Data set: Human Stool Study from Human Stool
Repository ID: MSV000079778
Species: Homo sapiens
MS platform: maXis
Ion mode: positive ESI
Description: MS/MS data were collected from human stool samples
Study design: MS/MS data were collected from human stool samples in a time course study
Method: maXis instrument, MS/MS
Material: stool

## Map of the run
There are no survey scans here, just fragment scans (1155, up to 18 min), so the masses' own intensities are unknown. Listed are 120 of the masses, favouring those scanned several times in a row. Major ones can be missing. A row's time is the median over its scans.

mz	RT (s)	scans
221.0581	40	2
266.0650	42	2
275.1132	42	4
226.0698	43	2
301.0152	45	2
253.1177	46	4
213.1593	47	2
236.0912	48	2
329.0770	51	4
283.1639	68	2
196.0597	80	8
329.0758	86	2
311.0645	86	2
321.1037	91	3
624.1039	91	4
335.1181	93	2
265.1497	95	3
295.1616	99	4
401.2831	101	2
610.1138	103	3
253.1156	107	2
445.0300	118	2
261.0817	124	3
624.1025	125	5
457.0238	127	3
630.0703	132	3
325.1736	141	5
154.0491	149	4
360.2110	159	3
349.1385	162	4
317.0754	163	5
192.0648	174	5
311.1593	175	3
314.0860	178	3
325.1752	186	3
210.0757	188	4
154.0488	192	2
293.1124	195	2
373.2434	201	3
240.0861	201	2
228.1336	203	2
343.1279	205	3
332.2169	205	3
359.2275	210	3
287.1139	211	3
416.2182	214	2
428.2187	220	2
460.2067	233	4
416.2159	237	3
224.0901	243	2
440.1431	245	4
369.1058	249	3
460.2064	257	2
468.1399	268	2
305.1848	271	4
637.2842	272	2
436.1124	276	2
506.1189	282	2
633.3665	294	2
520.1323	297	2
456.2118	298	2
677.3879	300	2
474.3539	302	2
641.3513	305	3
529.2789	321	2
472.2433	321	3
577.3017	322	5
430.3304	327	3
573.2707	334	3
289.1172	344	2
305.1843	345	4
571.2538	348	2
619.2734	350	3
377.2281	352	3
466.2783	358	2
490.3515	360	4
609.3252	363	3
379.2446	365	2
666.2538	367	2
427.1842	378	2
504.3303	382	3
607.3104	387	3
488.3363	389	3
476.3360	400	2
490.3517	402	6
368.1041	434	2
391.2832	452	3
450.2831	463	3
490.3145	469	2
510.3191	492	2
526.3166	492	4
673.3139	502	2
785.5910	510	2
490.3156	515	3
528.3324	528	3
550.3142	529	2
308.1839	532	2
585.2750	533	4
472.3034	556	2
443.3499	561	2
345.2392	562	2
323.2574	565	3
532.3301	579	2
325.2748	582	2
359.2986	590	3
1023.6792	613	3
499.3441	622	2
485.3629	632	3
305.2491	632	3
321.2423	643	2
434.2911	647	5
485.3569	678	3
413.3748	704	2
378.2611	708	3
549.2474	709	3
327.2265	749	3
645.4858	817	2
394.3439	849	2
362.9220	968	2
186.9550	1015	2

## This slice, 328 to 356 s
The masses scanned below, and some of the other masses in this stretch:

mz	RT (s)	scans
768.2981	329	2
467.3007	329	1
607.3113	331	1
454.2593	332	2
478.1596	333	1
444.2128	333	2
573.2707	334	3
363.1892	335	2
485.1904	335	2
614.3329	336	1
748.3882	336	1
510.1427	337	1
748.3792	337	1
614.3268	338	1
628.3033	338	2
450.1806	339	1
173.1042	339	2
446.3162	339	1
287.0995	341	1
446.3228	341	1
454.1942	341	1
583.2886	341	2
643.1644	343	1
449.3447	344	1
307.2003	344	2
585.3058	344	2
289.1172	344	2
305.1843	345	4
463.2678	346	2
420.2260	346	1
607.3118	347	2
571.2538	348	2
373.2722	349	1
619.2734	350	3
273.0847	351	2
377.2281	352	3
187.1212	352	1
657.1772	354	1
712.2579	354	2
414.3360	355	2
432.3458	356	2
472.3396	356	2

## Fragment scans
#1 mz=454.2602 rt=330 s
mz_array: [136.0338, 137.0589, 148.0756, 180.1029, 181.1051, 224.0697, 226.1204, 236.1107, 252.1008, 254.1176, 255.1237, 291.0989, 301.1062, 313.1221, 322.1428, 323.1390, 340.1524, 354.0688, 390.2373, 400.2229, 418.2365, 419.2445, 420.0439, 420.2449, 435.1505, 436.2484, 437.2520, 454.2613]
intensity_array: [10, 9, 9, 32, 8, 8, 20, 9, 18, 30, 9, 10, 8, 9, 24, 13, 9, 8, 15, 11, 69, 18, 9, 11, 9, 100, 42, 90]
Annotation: Mass differences fit H2O to 436.2484, 2 H2O to 418.2365.

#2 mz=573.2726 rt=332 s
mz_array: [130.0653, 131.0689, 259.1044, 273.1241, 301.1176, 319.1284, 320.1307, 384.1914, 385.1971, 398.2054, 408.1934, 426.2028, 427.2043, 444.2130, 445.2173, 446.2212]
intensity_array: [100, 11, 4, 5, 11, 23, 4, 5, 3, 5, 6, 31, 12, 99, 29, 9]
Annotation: Tentative composition C32H37N4O6+.
Peaks: 130.0653 C9H8N+ | 301.1176 C16H17N2O4+ | 398.2054 C22H28N3O4+ | 408.1934 C28H26NO2+

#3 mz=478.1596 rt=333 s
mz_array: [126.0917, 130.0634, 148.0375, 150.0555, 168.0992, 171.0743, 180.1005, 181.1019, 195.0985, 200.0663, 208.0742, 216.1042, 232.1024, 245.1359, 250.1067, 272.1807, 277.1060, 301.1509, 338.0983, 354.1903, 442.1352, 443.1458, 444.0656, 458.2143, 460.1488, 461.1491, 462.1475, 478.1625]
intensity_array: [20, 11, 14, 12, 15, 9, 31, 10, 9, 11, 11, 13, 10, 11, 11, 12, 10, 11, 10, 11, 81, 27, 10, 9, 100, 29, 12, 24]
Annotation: Tentative formulas, best first: C23H23F3N3O5+ 0.27; C20H29N3NaO7S+ 0.27. Mass differences fit H2O to 460.1488, 2 H2O to 442.1352. By mass alone: 126.0917 C7H12NO+.

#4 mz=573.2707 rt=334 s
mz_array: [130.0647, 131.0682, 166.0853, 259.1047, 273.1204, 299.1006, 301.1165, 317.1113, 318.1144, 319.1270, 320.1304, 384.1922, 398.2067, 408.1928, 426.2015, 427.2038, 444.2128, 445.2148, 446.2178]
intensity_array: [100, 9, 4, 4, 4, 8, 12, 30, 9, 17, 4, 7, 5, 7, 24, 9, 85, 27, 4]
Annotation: Tentative composition C32H37N4O6+.
Peaks: 130.0647 C9H8N+ | 259.1047 C14H15N2O3+ | 299.1006 C16H15N2O4+ | 301.1165 C16H17N2O4+ | 317.1113 C16H17N2O5+ | 319.1270 C16H19N2O5+

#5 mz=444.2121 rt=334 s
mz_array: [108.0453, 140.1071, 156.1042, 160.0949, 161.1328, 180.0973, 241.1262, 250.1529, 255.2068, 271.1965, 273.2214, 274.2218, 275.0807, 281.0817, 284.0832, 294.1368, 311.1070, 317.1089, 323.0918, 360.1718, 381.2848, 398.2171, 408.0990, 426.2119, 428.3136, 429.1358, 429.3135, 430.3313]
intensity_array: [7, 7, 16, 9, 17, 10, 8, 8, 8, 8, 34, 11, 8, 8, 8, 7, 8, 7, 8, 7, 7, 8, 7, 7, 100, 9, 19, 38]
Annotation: No annotation.

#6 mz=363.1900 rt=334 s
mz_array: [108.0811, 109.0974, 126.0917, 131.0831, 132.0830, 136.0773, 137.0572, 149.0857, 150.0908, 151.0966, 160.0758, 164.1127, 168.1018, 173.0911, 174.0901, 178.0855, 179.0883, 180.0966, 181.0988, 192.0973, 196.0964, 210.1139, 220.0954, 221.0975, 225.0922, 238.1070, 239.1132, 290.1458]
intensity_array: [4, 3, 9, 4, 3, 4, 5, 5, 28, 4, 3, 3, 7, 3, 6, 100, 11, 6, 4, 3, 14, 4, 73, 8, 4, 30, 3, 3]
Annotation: The ion is C19H27N2O5+.
Peaks: 126.0917 C7H12NO+ | 150.0908 C9H12NO+ | 168.1018 C9H14NO2+ | 174.0901 C11H12NO+ | 178.0855 C10H12NO2+ | 196.0964 C10H14NO3+ | 220.0954 C12H14NO3+ | 238.1070 C12H16NO4+

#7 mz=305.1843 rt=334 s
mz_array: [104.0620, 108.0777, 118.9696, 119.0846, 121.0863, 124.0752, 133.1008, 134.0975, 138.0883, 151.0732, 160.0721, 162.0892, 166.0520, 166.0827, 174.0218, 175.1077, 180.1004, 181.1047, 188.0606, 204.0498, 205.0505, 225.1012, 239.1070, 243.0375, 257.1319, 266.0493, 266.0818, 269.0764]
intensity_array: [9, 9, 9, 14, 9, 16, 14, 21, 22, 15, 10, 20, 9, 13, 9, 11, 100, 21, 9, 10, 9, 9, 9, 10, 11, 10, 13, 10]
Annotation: Tentative formulas, best first: C17H25N2O3+ 0.19. By mass alone: 133.1008 C10H13+.

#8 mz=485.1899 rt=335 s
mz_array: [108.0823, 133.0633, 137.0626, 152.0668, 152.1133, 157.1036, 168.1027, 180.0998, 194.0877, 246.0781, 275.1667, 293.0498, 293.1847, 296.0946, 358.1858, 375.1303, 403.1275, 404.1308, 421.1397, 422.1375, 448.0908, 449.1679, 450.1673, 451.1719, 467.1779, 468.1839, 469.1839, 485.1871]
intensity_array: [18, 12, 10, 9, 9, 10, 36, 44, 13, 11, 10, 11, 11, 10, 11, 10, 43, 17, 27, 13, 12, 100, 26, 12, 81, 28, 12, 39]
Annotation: Mass differences fit H2O to 467.1779, 2 H2O to 449.1679.

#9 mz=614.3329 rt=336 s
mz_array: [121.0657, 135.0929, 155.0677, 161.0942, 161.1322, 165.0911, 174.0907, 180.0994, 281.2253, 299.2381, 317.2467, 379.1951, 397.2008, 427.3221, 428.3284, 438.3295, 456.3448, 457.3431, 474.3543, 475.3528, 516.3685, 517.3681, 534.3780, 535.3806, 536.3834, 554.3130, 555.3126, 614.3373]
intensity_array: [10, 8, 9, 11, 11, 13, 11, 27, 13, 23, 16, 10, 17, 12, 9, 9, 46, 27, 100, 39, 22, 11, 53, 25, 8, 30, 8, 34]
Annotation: Tentative formulas, best first: C31H54NO7P2+ 0.10. Mass differences fit C2H4O2 to 554.3130, SO3 to 534.3780. By mass alone: 161.1322 C12H17+.

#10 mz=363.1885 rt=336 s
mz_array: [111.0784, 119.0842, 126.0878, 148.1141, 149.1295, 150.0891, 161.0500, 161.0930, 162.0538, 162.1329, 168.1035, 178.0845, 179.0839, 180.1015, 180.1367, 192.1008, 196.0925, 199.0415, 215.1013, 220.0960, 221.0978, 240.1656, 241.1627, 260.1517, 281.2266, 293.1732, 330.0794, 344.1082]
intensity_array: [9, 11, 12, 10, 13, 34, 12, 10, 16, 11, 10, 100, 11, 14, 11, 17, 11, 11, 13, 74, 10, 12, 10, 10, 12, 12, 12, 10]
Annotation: Tentative composition C19H27N2O5+. A better scan would help confirm this.
Peaks: 111.0784 C7H11O+ | 119.0842 C9H11+ | 150.0891 C9H12NO+ | 162.0538 C9H8NO2+ | 178.0845 C10H12NO2+ | 179.0839 C14H11+ | 180.1015 C10H14NO2+ | 180.1367 C11H18NO+ | 192.1008 C11H14NO2+ | 215.1013 C9H15N2O4+ | 220.0960 C12H14NO3+ | 293.1732 C17H25O4+

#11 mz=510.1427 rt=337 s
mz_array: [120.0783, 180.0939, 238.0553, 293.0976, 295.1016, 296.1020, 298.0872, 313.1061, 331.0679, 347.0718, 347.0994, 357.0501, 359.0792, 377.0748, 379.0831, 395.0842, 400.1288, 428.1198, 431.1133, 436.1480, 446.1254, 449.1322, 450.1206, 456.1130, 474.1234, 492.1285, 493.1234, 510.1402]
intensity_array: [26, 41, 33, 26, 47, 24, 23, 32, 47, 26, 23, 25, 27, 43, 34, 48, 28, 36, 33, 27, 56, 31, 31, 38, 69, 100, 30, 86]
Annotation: Mass differences fit H2O to 492.1285, 2 H2O to 474.1234, 3 H2O to 456.1130, CH2O2 + H2O to 446.1254.

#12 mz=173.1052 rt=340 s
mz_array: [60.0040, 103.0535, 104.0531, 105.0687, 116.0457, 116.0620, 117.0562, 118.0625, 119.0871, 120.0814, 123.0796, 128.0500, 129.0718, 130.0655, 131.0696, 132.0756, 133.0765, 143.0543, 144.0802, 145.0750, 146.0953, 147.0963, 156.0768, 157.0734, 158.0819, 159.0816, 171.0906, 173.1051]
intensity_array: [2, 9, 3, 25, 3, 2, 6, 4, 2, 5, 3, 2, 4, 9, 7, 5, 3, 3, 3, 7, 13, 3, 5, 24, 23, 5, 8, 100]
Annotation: The ion is C11H13N2+.
Peaks: 103.0535 C8H7+ | 105.0687 C8H9+ | 120.0814 C8H10N+ | 128.0500 C9H6N+ | 130.0655 C9H8N+ | 133.0765 C8H9N2+ | 144.0802 C10H10N+ | 145.0750 C9H9N2+ | 146.0953 C10H12N+ | 173.1051 C11H13N2+ (precursor)

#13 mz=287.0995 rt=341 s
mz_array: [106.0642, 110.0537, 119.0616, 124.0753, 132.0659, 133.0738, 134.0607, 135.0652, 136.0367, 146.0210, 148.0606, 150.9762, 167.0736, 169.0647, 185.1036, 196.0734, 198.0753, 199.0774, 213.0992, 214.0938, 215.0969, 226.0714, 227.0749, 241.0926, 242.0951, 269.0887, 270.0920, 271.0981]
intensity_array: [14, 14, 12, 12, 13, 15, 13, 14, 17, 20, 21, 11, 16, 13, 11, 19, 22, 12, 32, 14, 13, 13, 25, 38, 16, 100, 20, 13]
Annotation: Tentative formulas, best first: C13H16N2NaO4+ 0.08. Mass differences fit H2O to 269.0887, CH2O2 to 241.0926, C2H2O3 to 213.0992.

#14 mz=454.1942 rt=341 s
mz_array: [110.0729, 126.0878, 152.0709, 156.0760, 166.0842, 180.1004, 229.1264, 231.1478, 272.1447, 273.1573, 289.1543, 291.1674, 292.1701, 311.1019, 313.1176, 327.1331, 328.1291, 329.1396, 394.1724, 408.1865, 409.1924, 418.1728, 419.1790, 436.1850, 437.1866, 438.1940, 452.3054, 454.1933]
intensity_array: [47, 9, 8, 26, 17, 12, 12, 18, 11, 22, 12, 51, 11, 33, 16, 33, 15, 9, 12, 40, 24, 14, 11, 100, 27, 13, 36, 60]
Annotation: Tentative formulas, best first: C22H29N3NaO6+ 0.12. Mass differences fit H2O to 436.1850, 2 H2O to 418.1728, CH2O2 to 408.1865, C2H4O2 to 394.1724.

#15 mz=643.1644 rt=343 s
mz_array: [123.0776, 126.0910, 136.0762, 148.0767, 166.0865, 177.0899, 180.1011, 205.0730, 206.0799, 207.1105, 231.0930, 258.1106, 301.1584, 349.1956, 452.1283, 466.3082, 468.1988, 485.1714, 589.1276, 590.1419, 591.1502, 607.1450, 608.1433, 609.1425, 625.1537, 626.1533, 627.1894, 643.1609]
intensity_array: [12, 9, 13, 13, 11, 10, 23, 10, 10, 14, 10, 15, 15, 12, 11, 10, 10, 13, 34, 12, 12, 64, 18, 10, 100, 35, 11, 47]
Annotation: Mass differences fit H2O to 625.1537, 2 H2O to 607.1450.

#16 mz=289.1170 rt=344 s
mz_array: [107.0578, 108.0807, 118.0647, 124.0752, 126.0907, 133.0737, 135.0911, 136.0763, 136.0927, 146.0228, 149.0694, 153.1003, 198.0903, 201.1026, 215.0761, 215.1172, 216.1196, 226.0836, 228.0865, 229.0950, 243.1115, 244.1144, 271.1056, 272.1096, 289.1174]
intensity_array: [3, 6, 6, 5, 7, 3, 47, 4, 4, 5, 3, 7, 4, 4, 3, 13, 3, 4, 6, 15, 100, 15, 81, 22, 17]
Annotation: C15H17N2O4+; most likely C15H16N2O4 as [M+H]+. No structure assigned.
Peaks: 108.0807 C7H10N+ | 118.0647 C8H8N+ | 124.0752 C7H10NO+ | 126.0907 C7H12NO+ | 135.0911 C8H11N2+ | 153.1003 C8H13N2O+ | 198.0903 C13H12NO+ | 201.1026 C12H13N2O+ | 215.1172 C13H15N2O+ | 229.0950 C13H13N2O2+ | 243.1115 C14H15N2O2+ | 271.1056 C15H15N2O3+ | 289.1174 C15H17N2O4+ (precursor)

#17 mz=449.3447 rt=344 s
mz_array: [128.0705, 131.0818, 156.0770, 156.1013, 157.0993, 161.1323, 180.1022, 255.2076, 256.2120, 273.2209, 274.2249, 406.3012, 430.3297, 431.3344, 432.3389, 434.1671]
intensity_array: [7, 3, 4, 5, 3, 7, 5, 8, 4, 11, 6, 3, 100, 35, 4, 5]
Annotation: The ion is C27H46NO4+. What was isolated is the M+1 isotope of that ion.

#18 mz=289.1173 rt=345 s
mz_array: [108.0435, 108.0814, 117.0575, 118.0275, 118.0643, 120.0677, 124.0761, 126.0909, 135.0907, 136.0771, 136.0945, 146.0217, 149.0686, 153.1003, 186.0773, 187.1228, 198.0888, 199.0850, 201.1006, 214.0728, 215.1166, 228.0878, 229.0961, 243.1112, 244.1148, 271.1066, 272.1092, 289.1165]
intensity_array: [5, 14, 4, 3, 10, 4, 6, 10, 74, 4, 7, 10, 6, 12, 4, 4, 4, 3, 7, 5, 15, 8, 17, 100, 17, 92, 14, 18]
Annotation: C15H17N2O4+; most likely C15H16N2O4 as [M+H]+. No structure assigned.
Peaks: 108.0435 C6H6NO+ | 108.0814 C7H10N+ | 118.0643 C8H8N+ | 124.0761 C7H10NO+ | 126.0909 C7H12NO+ | 135.0907 C8H11N2+ | 153.1003 C8H13N2O+ | 198.0888 C13H12NO+ | 201.1006 C12H13N2O+ | 215.1166 C13H15N2O+ | 229.0961 C13H13N2O2+ | 243.1112 C14H15N2O2+ | 271.1066 C15H15N2O3+ | 289.1165 C15H17N2O4+ (precursor)

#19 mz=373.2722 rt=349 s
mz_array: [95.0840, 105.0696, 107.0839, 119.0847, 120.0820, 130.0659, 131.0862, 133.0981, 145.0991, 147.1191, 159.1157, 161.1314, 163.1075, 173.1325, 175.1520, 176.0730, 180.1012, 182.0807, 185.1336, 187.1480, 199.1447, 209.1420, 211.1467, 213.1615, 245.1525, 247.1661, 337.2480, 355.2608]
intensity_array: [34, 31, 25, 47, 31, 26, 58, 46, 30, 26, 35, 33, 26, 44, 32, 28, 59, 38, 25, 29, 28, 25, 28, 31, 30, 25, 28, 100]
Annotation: Mass differences fit H2O to 355.2608. By mass alone: 105.0696 C8H9+.

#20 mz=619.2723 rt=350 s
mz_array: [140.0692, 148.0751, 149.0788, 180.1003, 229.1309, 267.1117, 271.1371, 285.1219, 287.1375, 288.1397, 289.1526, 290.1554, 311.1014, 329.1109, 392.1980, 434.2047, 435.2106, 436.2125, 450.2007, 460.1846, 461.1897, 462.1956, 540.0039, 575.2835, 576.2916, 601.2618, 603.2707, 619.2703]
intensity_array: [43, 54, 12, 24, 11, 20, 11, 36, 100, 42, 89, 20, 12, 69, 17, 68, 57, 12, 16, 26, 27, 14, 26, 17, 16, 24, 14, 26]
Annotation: C33H39N4O8+; most likely C33H38N4O8 as [M+H]+. No structure assigned.
Possible structures for C33H38N4O8 [M+H]+ (probability): C=CC1=C(C)C(Cc2[nH]c(C3c4[nH]c(CC5NC(=O)C(C)=C5CCO)c(C)c4C(=O)C3C(=O)O)c(CCC(=O)O)c2C)NC1=O (in silico) 0.15 | something else 0.85
Peaks: 140.0692 C7H10NO2+ | 148.0751 C9H10NO+ | 180.1003 C10H14NO2+ | 229.1309 C14H17N2O+ | 267.1117 C16H15N2O2+ | 285.1219 C16H17N2O3+ | 287.1375 C16H19N2O3+ | 289.1526 C16H21N2O3+ | 311.1014 C17H15N2O4+ | 329.1109 C17H17N2O5+ | 434.2047 C25H28N3O4+ | 575.2835 C32H39N4O6+ | 601.2618 C33H37N4O7+ | 619.2703 C33H39N4O8+ (precursor)

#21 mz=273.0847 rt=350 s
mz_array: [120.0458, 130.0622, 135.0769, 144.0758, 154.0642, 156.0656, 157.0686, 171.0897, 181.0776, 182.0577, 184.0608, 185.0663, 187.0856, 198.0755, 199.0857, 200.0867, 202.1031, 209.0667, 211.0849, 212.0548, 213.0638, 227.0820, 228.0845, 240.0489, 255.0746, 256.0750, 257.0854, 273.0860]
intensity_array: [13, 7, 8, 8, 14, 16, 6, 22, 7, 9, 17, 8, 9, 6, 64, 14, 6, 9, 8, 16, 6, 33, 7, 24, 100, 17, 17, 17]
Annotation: C14H13N2O4+; most likely C14H12N2O4 as [M+H]+. No structure assigned.
Peaks: 154.0642 C11H8N+ | 171.0897 C11H11N2+ | 182.0577 C12H8NO+ | 184.0608 C8H10NO4+ | 187.0856 C11H11N2O+ | 199.0857 C12H11N2O+ | 211.0849 C13H11N2O+ | 213.0638 C12H9N2O2+ | 227.0820 C13H11N2O2+ | 255.0746 C14H11N2O3+ | 273.0860 C14H13N2O4+ (precursor)

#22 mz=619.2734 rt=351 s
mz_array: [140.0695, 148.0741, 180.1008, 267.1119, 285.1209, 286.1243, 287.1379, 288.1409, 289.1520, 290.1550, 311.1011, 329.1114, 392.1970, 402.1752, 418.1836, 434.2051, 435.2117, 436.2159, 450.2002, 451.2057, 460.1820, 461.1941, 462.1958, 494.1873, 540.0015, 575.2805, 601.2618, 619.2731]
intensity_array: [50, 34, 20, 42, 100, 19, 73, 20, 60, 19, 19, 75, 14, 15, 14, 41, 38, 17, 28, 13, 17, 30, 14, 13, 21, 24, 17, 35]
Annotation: C33H39N4O8+; most likely C33H38N4O8 as [M+H]+. No structure assigned. Class: Tetrapyrroles and derivatives.
Possible structures for C33H38N4O8 [M+H]+ (probability): C=CC1=C(C)C(Cc2[nH]c(C3c4[nH]c(CC5NC(=O)C(C)=C5CCO)c(C)c4C(=O)C3C(=O)O)c(CCC(=O)O)c2C)NC1=O (in silico) 0.15 | something else 0.85
Peaks: 140.0695 C7H10NO2+ | 148.0741 C9H10NO+ | 180.1008 C10H14NO2+ | 267.1119 C16H15N2O2+ | 285.1209 C16H17N2O3+ | 287.1379 C16H19N2O3+ | 289.1520 C16H21N2O3+ | 311.1011 C17H15N2O4+ | 329.1114 C17H17N2O5+ | 418.1836 C22H28NO7+ | 460.1820 C26H26N3O5+ | 461.1941 C28H29O6+ | 494.1873 C26H28N3O7+ | 575.2805 C32H39N4O6+ | 601.2618 C33H37N4O7+ | 619.2731 C33H39N4O8+ (precursor)

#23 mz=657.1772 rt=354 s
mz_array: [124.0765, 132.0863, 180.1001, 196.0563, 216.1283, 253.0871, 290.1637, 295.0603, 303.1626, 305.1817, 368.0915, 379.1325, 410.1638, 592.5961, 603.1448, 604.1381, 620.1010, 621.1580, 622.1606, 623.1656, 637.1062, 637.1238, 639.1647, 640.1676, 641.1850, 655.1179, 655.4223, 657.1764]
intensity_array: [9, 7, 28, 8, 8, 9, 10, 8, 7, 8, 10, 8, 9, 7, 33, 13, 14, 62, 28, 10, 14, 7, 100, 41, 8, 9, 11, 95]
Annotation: Mass differences fit H2O to 639.1647, 2 H2O to 621.1580, 3 H2O to 603.1448.

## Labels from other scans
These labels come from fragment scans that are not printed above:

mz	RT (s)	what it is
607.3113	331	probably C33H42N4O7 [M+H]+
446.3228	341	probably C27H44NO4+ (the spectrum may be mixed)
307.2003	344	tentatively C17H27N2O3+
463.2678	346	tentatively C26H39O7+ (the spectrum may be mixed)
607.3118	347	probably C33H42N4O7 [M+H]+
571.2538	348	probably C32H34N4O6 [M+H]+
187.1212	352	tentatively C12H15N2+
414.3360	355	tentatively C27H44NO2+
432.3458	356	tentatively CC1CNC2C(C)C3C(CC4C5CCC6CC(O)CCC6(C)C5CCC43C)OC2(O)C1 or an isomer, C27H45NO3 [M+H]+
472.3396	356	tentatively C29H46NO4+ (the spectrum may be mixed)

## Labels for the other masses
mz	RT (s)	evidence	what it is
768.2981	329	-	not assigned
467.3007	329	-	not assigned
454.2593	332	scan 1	not assigned
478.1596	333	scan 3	not assigned
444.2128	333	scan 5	not assigned
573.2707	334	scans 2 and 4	tentatively C32H37N4O6+
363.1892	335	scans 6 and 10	C19H27N2O5+
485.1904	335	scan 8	not assigned
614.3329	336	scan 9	not assigned
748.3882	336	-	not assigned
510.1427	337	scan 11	not assigned
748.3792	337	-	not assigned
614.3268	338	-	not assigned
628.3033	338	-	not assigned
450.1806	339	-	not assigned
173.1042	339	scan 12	C11H13N2+
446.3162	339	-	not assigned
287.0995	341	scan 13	not assigned
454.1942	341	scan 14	not assigned
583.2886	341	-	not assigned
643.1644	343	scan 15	not assigned
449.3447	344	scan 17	perhaps an isotope peak of C27H46NO4+
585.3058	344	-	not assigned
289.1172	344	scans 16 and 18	probably C15H16N2O4 [M+H]+
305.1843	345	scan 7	not assigned
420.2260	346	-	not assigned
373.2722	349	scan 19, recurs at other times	not assigned (perhaps background, or a peak's tail)
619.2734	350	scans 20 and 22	probably C33H38N4O8 [M+H]+
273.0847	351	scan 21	probably C14H12N2O4 [M+H]+
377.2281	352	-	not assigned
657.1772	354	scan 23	not assigned
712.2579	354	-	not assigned